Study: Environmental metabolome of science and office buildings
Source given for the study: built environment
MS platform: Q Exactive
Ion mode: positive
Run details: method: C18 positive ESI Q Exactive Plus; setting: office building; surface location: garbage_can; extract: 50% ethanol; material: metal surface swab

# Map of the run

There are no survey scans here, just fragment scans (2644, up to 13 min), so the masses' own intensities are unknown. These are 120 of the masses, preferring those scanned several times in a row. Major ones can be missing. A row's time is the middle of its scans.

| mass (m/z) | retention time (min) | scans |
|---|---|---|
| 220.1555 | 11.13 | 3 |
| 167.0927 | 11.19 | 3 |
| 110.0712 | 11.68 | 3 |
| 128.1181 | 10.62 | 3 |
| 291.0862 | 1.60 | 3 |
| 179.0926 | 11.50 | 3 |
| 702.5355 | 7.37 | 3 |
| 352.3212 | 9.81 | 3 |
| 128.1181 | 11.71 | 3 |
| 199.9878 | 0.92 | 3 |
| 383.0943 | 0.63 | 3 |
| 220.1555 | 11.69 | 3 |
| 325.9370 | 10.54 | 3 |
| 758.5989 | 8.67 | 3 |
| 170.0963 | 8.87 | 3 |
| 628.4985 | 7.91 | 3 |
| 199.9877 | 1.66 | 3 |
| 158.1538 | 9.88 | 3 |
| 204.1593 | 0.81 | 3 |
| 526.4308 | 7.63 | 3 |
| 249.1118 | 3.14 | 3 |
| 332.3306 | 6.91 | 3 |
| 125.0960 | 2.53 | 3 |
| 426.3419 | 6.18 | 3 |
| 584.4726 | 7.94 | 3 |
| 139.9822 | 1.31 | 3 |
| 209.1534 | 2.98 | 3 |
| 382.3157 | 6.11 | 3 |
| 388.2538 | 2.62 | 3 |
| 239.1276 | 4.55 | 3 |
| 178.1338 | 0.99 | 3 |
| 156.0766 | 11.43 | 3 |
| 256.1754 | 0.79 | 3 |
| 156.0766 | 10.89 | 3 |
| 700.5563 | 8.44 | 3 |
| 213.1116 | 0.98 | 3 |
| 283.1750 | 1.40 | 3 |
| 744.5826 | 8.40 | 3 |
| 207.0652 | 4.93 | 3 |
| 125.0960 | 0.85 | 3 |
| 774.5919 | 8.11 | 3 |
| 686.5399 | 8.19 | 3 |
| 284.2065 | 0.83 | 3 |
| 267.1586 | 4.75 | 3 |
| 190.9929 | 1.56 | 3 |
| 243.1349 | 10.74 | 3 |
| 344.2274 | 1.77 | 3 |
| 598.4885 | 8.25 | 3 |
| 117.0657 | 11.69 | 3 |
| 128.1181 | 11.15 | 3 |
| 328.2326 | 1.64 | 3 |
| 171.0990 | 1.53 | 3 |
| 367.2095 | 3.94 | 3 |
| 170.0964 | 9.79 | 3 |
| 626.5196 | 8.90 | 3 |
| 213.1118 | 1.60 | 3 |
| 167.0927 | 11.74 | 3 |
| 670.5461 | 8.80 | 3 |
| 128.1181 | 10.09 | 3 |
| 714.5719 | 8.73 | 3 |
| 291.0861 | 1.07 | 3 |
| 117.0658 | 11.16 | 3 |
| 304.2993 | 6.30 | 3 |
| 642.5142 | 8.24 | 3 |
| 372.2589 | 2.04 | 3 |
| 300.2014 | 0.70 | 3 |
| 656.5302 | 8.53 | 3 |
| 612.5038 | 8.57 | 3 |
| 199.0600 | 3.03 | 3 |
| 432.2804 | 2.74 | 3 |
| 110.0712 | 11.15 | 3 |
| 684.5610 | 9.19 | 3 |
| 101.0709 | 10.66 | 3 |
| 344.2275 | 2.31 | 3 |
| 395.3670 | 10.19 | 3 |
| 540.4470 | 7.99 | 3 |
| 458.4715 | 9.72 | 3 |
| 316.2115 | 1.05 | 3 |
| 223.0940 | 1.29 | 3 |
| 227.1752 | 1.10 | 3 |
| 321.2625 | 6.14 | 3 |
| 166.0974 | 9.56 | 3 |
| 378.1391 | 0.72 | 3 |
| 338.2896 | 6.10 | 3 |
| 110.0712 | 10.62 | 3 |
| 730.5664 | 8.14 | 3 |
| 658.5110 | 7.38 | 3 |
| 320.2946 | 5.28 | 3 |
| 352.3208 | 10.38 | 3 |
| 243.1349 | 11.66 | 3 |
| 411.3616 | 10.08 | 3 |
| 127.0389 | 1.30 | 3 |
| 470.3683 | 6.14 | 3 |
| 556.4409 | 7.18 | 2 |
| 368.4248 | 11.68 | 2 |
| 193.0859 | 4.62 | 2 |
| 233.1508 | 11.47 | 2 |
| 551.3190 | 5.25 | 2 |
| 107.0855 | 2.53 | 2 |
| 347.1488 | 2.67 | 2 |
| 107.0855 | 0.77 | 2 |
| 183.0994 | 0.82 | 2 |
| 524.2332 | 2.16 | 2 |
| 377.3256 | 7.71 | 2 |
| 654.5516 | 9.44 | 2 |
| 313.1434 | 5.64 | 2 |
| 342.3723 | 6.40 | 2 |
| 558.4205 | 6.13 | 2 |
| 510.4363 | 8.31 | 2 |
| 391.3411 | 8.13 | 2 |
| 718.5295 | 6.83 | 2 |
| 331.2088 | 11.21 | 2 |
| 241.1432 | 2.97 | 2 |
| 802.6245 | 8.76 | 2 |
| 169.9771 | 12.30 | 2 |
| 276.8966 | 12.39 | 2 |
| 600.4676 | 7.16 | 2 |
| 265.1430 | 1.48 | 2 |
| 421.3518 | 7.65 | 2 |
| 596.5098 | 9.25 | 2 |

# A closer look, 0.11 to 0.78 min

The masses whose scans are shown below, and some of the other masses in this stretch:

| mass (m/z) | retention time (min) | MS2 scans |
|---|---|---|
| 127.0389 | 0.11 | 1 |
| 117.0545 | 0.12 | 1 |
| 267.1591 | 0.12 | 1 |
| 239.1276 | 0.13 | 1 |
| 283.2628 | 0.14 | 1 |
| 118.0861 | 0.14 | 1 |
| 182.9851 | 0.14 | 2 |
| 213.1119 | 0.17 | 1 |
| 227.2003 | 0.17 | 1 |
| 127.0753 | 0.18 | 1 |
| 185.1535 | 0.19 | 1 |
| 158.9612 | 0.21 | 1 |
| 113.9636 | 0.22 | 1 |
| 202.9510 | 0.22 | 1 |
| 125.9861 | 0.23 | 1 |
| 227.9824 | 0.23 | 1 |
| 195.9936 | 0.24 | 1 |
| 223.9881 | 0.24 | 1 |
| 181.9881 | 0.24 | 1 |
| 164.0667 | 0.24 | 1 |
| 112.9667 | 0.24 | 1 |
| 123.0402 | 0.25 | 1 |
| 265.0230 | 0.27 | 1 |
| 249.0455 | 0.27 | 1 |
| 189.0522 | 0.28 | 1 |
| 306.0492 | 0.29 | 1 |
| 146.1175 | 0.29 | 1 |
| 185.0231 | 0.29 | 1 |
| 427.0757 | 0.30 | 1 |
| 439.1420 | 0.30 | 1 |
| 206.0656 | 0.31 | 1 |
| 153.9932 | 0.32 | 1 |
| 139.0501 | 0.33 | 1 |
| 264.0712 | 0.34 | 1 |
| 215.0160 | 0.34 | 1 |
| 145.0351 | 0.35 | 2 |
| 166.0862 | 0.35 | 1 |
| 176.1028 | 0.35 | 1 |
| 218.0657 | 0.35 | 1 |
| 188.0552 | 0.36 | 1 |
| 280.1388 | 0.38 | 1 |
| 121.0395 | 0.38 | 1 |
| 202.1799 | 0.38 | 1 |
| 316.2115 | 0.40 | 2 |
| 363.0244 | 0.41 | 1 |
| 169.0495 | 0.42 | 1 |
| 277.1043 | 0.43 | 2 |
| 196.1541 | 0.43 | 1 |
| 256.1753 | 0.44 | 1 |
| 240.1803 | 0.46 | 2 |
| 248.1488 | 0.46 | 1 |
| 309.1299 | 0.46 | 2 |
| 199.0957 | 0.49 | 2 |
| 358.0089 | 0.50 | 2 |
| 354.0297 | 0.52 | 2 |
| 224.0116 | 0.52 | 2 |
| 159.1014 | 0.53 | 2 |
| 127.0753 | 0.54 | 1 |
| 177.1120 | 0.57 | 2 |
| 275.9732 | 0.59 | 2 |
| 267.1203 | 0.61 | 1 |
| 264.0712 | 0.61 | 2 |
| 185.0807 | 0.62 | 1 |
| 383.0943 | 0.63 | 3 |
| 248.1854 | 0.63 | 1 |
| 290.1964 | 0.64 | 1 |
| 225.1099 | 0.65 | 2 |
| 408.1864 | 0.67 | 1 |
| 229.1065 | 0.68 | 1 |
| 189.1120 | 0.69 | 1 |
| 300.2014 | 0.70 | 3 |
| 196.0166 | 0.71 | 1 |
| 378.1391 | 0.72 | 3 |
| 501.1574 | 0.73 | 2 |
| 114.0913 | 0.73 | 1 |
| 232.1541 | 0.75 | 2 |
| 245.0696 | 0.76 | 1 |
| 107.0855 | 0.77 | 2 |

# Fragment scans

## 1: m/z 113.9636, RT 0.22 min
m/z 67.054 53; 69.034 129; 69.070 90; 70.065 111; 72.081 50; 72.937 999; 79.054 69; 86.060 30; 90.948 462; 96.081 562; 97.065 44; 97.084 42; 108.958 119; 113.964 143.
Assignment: Probably not a sample metabolite as such: iron adduct ion, FeC2H4NO+. A better scan would help confirm this.

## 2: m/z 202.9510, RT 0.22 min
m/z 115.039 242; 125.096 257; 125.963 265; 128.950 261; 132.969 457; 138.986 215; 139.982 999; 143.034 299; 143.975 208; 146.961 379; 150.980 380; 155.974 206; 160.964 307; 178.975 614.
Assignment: Reads as inorganic or metal-containing ion.

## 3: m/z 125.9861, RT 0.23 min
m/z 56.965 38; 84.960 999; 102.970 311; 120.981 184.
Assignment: Probably not a sample metabolite as such: calcium adduct ion, CaC3H4NO2+.

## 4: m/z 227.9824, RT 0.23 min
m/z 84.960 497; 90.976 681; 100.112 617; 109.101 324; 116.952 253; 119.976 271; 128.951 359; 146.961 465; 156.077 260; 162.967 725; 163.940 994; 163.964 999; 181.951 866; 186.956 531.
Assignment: Reads as inorganic or metal-containing ion.

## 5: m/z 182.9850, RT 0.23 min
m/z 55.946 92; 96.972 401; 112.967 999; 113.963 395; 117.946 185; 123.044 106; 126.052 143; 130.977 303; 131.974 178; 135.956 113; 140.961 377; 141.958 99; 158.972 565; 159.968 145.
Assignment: Reads as inorganic or metal-containing ion.

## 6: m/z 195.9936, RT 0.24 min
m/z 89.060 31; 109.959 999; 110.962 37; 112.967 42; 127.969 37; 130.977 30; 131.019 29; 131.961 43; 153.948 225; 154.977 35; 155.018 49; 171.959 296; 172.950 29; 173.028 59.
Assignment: Probably not a sample metabolite as such: iron adduct ion, FeC6H8N2O2+. A better scan would help confirm this.

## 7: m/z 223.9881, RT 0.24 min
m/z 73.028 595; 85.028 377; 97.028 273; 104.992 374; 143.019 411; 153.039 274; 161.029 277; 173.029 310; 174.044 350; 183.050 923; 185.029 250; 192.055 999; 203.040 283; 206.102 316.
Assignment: Reads as inorganic or metal-containing ion. A better scan would help confirm this.

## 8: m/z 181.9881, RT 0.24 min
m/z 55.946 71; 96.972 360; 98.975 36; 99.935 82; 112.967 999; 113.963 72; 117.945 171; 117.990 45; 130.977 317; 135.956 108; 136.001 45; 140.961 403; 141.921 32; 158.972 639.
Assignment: Reads as inorganic or metal-containing ion.

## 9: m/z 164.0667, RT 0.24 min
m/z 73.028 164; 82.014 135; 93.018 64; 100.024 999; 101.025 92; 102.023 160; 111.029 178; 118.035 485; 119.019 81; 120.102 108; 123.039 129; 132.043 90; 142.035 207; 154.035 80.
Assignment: Small ions: 73.028 C3H5O2+. No formula scored well. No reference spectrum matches.

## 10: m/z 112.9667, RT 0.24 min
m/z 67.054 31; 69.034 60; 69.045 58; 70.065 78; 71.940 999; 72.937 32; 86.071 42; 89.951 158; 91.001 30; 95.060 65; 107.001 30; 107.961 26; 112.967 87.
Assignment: No formula scored well. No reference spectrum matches.

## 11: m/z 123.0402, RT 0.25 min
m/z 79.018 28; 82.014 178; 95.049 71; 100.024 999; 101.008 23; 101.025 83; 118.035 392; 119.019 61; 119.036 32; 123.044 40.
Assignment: Probably not a sample metabolite as such: magnesium adduct ion, MgC4H7N2O+.

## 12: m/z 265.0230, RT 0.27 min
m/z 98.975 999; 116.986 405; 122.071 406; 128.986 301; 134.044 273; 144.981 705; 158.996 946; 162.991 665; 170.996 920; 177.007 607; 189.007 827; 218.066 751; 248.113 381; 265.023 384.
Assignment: Probably not a sample metabolite as such: calcium adduct ion, CaC7H13O8+.

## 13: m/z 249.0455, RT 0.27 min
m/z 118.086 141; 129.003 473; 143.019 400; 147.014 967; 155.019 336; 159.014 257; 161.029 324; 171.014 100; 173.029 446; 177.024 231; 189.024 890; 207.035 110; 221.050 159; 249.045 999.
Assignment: Precursor loses CO to 221.050, C2H2O to 207.035, C2H4O2 to 189.024. No formula scored well. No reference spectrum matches.

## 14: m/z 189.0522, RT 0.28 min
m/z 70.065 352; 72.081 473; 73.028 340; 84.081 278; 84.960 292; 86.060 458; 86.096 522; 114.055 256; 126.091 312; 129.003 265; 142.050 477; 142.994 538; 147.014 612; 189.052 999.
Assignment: Small ions: 142.050 C6H8NO3+, 114.055 C5H8NO2+, 86.060 C4H8NO+, 84.081 C5H10N+, 73.028 C3H5O2+, 72.081 C4H10N+, 70.065 C4H8N+. No formula scored well. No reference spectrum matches.

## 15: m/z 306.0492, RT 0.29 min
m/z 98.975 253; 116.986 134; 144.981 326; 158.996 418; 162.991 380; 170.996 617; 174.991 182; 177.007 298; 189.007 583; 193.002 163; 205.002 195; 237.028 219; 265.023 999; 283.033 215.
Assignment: Reads as metal adduct ion.

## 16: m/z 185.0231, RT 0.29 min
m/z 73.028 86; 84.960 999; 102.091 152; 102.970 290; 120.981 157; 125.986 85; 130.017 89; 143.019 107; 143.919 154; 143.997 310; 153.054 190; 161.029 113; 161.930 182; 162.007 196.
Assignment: Probably not a sample metabolite as such: calcium adduct ion, CaC5H9N2O3+.

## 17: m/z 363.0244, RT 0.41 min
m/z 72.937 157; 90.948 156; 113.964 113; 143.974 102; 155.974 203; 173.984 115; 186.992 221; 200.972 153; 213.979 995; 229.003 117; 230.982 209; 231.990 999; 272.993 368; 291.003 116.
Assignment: Precursor loses C5H8O4 to 230.982, C6H10O5 to 200.972, C6H8O6 to 186.992. No formula scored well. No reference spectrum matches.

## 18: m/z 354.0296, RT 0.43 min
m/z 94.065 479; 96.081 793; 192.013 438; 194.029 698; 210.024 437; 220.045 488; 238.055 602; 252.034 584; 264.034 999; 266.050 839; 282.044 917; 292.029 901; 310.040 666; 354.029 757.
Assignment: Precursor loses CO2 to 310.040. Small ions: 96.081 C6H10N+, 94.065 C6H8N+. No formula scored well. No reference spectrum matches.

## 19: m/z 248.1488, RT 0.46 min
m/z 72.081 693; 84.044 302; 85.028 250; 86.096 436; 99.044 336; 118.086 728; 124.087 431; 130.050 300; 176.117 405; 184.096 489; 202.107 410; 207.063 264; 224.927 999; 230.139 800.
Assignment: Tentative composition C11H22NO5+.
Assigned peaks: 230.139 = C11H20NO4+ loss of H2O; 202.107 = C9H16NO4+ loss of C2H6O; 184.096 = C9H14NO3+; 130.050 = C5H8NO3+; 118.086 = C5H12NO2+; 99.044 = C5H7O2+; 86.096 = C5H12N+; 85.028 = C4H5O2+; 84.044 = C4H6NO+; 72.081 = C4H10N+

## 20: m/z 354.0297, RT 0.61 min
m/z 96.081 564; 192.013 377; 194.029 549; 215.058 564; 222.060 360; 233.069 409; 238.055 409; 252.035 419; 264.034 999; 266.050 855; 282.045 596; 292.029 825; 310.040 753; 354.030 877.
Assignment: Level 4: C10H11NO13 | [M+H]+.
Assigned peaks: 354.030 = precursor; 310.040 = C9H12NO11+ loss of CO2; 292.029 = C9H10NO10+ loss of CH2O3; 282.045 = C8H12NO10+ loss of C2O3; 266.050 = C8H12NO9+ loss of C2O4; 264.034 = C8H10NO9+ loss of C2H2O4; 252.035 = C7H10NO9+; 238.055 = C7H12NO8+; 222.060 = C7H12NO7+; 194.029 = C5H8NO7+; 192.013 = C5H6NO7+

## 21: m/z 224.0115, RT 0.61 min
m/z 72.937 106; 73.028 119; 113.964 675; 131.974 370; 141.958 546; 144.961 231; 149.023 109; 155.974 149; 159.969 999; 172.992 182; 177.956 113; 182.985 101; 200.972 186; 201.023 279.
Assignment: Probably not a sample metabolite as such: iron adduct ion, FeC7H10N3O2+.

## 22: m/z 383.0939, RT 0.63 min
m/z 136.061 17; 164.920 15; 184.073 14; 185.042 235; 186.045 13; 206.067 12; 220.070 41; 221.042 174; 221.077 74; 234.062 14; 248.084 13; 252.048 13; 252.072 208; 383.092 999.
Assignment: Precursor loses C6H10O5 to 221.042. Small ions: 136.061 C5H6N5+. No formula scored well. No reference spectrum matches.

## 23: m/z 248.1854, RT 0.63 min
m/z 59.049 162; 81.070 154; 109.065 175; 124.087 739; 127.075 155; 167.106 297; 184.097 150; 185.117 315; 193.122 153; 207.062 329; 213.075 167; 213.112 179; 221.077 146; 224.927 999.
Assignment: Tentative composition C12H26NO4+.

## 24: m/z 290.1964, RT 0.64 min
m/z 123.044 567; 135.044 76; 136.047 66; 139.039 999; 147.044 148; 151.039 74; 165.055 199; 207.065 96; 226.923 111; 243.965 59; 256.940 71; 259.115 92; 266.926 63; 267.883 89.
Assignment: No formula scored well. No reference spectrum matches.

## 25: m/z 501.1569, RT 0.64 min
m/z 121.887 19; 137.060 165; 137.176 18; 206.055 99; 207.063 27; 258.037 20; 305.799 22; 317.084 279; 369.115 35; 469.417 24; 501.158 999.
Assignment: [M+Na]+ of C20H30O13; a weak lead is COc1cc(OC)c(OC2OC(COC3OCC(O)(CO)C3O)C(O)C(O)C2O)c(OC)c1 or something close to it.
Assigned peaks: 501.158 = precursor; 369.115 = C15H22NaO9+; 317.084 = C11H18NaO9+; 207.063 = C9H12NaO4+; 206.055 = C9H11NaO4+•; 137.060 = C8H9O2+

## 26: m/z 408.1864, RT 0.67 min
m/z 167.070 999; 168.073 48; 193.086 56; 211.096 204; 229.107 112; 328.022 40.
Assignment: [M+NH4]+ of C17H26O10; a weak lead is COc1cc(CC(O)CO)cc(OC)c1OC1OC(CO)C(O)C(O)C1O or something close to it.
Assigned peaks: 229.107 = C11H17O5+; 211.096 = C11H15O4+; 193.086 = C11H13O3+; 167.070 = C9H11O3+

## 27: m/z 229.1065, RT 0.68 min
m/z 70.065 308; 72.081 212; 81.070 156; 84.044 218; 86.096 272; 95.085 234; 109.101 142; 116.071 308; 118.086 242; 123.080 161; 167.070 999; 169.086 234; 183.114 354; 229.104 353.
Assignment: Precursor loses C2H4O2 to 169.086. Small ions: 169.086 C9H13O3+, 123.080 C8H11O+, 118.086 C5H12NO2+, 109.101 C8H13+, 95.085 C7H11+, 86.096 C5H12N+, 84.044 C4H6NO+, 81.070 C6H9+, 72.081 C4H10N+, 70.065 C4H8N+. No formula scored well. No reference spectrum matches.

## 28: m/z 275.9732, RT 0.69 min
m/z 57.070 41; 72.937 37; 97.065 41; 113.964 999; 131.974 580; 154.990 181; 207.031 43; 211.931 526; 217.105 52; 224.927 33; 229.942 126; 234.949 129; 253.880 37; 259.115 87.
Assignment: Reads as inorganic or metal-containing ion.

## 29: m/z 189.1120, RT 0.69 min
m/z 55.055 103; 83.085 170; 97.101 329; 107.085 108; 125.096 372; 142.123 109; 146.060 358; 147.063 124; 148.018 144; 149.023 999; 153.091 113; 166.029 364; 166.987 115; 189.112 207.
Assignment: Ion C9H17O4+, likely [M+H]+ of C9H16O4; structure open. Some main peaks are unassigned, so the spectrum may be mixed.

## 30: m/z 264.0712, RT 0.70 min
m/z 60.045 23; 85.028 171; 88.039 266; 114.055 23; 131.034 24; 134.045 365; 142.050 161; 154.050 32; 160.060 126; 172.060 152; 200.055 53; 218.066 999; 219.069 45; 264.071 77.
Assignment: [M+H]+ of C9H13NO8; best candidate, uncertain: 2-[bis(carboxymethyl)amino]pentanedioic acid, O=C(O)CCC(C(=O)O)N(CC(=O)O)CC(=O)O.
Possible structures for C9H13NO8 [M+H]+ (probability): 2-[bis(carboxymethyl)amino]pentanedioic acid, O=C(O)CCC(C(=O)O)N(CC(=O)O)CC(=O)O: 53%; 2-[bis(formyloxymethyl)amino]pentanedioic acid, O=COCN(COC=O)C(CCC(=O)O)C(=O)O: 5%; not listed: 42%
Assigned peaks: 264.071 = precursor; 218.066 = C8H12NO6+ loss of CH2O2; 200.055 = C8H10NO5+ loss of CH2O2 + H2O; 172.060 = C7H10NO4+ loss of C2H4O4; 160.060 = C6H10NO4+; 142.050 = C6H8NO3+; 134.045 = C4H8NO4+; 88.039 = C3H6NO2+; 85.028 = C4H5O2+

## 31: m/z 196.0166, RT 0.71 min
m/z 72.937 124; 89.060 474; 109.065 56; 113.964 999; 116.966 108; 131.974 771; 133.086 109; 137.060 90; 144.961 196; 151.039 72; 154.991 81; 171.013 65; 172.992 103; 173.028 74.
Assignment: Reads as metal adduct ion.

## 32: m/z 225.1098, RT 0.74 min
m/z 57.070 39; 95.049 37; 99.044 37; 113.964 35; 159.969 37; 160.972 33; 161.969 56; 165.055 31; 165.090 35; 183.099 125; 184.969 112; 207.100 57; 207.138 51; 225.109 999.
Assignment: Tentative composition C10H18NaO4+. A better scan would help confirm this.
Assigned peaks: 225.109 = precursor; 207.100 = C10H16NaO3+ loss of H2O; 183.099 = C8H16NaO3+ loss of C2H2O; 165.090 = C10H13O2+; 99.044 = C5H7O2+; 95.049 = C6H7O+; 57.070 = C4H9+

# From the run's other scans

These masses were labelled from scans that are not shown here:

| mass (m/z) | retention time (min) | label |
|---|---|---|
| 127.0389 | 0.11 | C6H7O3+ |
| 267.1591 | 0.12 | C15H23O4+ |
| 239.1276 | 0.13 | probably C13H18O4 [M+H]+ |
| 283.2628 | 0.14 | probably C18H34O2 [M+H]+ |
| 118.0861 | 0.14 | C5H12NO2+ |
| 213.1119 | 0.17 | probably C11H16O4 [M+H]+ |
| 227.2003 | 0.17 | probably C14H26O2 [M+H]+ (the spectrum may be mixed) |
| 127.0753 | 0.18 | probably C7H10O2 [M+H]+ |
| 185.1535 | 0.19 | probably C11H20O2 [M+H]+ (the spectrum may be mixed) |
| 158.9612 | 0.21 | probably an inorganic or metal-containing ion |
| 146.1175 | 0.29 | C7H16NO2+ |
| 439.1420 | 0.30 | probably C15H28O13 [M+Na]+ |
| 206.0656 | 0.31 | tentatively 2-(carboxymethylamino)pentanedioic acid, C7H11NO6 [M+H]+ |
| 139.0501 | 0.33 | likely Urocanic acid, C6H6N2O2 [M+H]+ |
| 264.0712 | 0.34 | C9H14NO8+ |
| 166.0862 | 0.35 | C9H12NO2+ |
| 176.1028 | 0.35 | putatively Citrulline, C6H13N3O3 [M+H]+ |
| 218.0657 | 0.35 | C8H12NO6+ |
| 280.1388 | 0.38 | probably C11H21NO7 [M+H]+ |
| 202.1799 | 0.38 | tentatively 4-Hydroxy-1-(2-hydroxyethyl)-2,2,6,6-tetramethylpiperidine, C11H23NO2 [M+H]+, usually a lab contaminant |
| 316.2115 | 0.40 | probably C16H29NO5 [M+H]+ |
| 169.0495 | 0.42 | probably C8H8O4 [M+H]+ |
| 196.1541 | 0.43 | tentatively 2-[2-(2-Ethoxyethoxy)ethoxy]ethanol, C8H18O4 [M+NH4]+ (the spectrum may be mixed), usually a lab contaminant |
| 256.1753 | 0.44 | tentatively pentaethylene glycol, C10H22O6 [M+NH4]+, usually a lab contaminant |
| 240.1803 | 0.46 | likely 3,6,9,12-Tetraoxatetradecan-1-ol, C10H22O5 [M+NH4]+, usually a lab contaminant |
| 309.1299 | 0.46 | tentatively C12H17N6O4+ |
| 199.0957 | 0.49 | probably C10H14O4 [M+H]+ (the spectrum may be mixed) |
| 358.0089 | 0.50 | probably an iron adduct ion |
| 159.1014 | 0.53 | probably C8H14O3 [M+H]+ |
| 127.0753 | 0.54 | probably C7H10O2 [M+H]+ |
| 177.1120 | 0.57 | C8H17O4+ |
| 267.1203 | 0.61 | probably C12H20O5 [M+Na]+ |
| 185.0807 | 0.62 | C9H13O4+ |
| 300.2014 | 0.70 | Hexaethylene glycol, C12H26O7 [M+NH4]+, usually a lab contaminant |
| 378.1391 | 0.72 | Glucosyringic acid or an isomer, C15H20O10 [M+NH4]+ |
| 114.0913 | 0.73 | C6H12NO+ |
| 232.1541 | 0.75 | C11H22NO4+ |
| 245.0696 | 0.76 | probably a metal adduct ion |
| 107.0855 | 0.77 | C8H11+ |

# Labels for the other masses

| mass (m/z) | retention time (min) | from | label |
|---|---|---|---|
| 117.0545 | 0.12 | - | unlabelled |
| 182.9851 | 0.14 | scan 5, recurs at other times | probably an inorganic or metal-containing ion (perhaps background, or a peak's tail) |
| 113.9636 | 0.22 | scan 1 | probably an iron adduct ion |
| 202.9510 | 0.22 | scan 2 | probably an inorganic or metal-containing ion |
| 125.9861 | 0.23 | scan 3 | probably a calcium adduct ion |
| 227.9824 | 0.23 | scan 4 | probably an inorganic or metal-containing ion |
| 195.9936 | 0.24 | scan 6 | probably an iron adduct ion |
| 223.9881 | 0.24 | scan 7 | probably an inorganic or metal-containing ion |
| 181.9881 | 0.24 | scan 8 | probably an inorganic or metal-containing ion |
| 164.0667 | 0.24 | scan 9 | unlabelled |
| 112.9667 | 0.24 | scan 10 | unlabelled |
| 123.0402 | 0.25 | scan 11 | probably a magnesium adduct ion |
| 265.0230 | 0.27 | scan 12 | probably a calcium adduct ion |
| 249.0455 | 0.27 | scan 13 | unlabelled |
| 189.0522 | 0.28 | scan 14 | unlabelled |
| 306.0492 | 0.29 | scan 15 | probably a metal adduct ion |
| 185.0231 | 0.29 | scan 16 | probably a calcium adduct ion |
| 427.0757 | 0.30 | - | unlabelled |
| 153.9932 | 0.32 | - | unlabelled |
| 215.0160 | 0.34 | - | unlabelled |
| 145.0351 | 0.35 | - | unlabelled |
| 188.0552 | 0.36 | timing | probably [M+H-H2O]+ of the molecule that gives 206.0656 (tentatively 2-(carboxymethylamino)pentanedioic acid) |
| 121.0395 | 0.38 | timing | probably [M+H-H2O]+ of the molecule that gives 139.0501 (likely Urocanic acid) |
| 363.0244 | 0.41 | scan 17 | unlabelled |
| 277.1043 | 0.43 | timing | probably [M+K]+ of the molecule that gives 256.1753 (tentatively pentaethylene glycol), usually a lab contaminant |
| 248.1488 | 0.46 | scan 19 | tentatively C11H22NO5+ |
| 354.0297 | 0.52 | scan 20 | probably C10H11NO13 [M+H]+ |
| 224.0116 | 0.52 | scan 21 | probably an iron adduct ion |
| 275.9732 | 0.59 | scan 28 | probably an inorganic or metal-containing ion |
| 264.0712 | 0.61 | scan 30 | tentatively 2-[bis(carboxymethyl)amino]pentanedioic acid, C9H13NO8 [M+H]+ |
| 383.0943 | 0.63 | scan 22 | unlabelled |
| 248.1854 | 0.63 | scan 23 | tentatively C12H26NO4+ |
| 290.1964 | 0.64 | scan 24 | unlabelled |
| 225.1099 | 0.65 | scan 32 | tentatively C10H18NaO4+ |
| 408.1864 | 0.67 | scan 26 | tentatively COc1cc(CC(O)CO)cc(OC)c1OC1OC(CO)C(O)C(O)C1O or an isomer, C17H26O10 [M+NH4]+ |
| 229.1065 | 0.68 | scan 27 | unlabelled |
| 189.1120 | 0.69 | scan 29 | probably C9H16O4 [M+H]+ (the spectrum may be mixed) |
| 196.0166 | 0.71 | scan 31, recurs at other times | probably a metal adduct ion (perhaps background, or a peak's tail) |
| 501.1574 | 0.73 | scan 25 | tentatively COc1cc(OC)c(OC2OC(COC3OCC(O)(CO)C3O)C(O)C(O)C2O)c(OC)c1 or an isomer, C20H30O13 [M+Na]+ |

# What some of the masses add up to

- At 0.31 min, 2 masses probably come from one molecule, tentatively 2-(carboxymethylamino)pentanedioic acid (C7H11NO6): 206.0656 [M+H]+ and 188.0552 [M+H-H2O]+.
- At 0.33 min, 2 masses probably come from one molecule, likely Urocanic acid (C6H6N2O2): 139.0501 [M+H]+ and 121.0395 [M+H-H2O]+.
- At 0.44 min, 2 masses probably come from one molecule, tentatively pentaethylene glycol (C10H22O6), usually a lab contaminant: 256.1753 [M+NH4]+ and 277.1043 [M+K]+.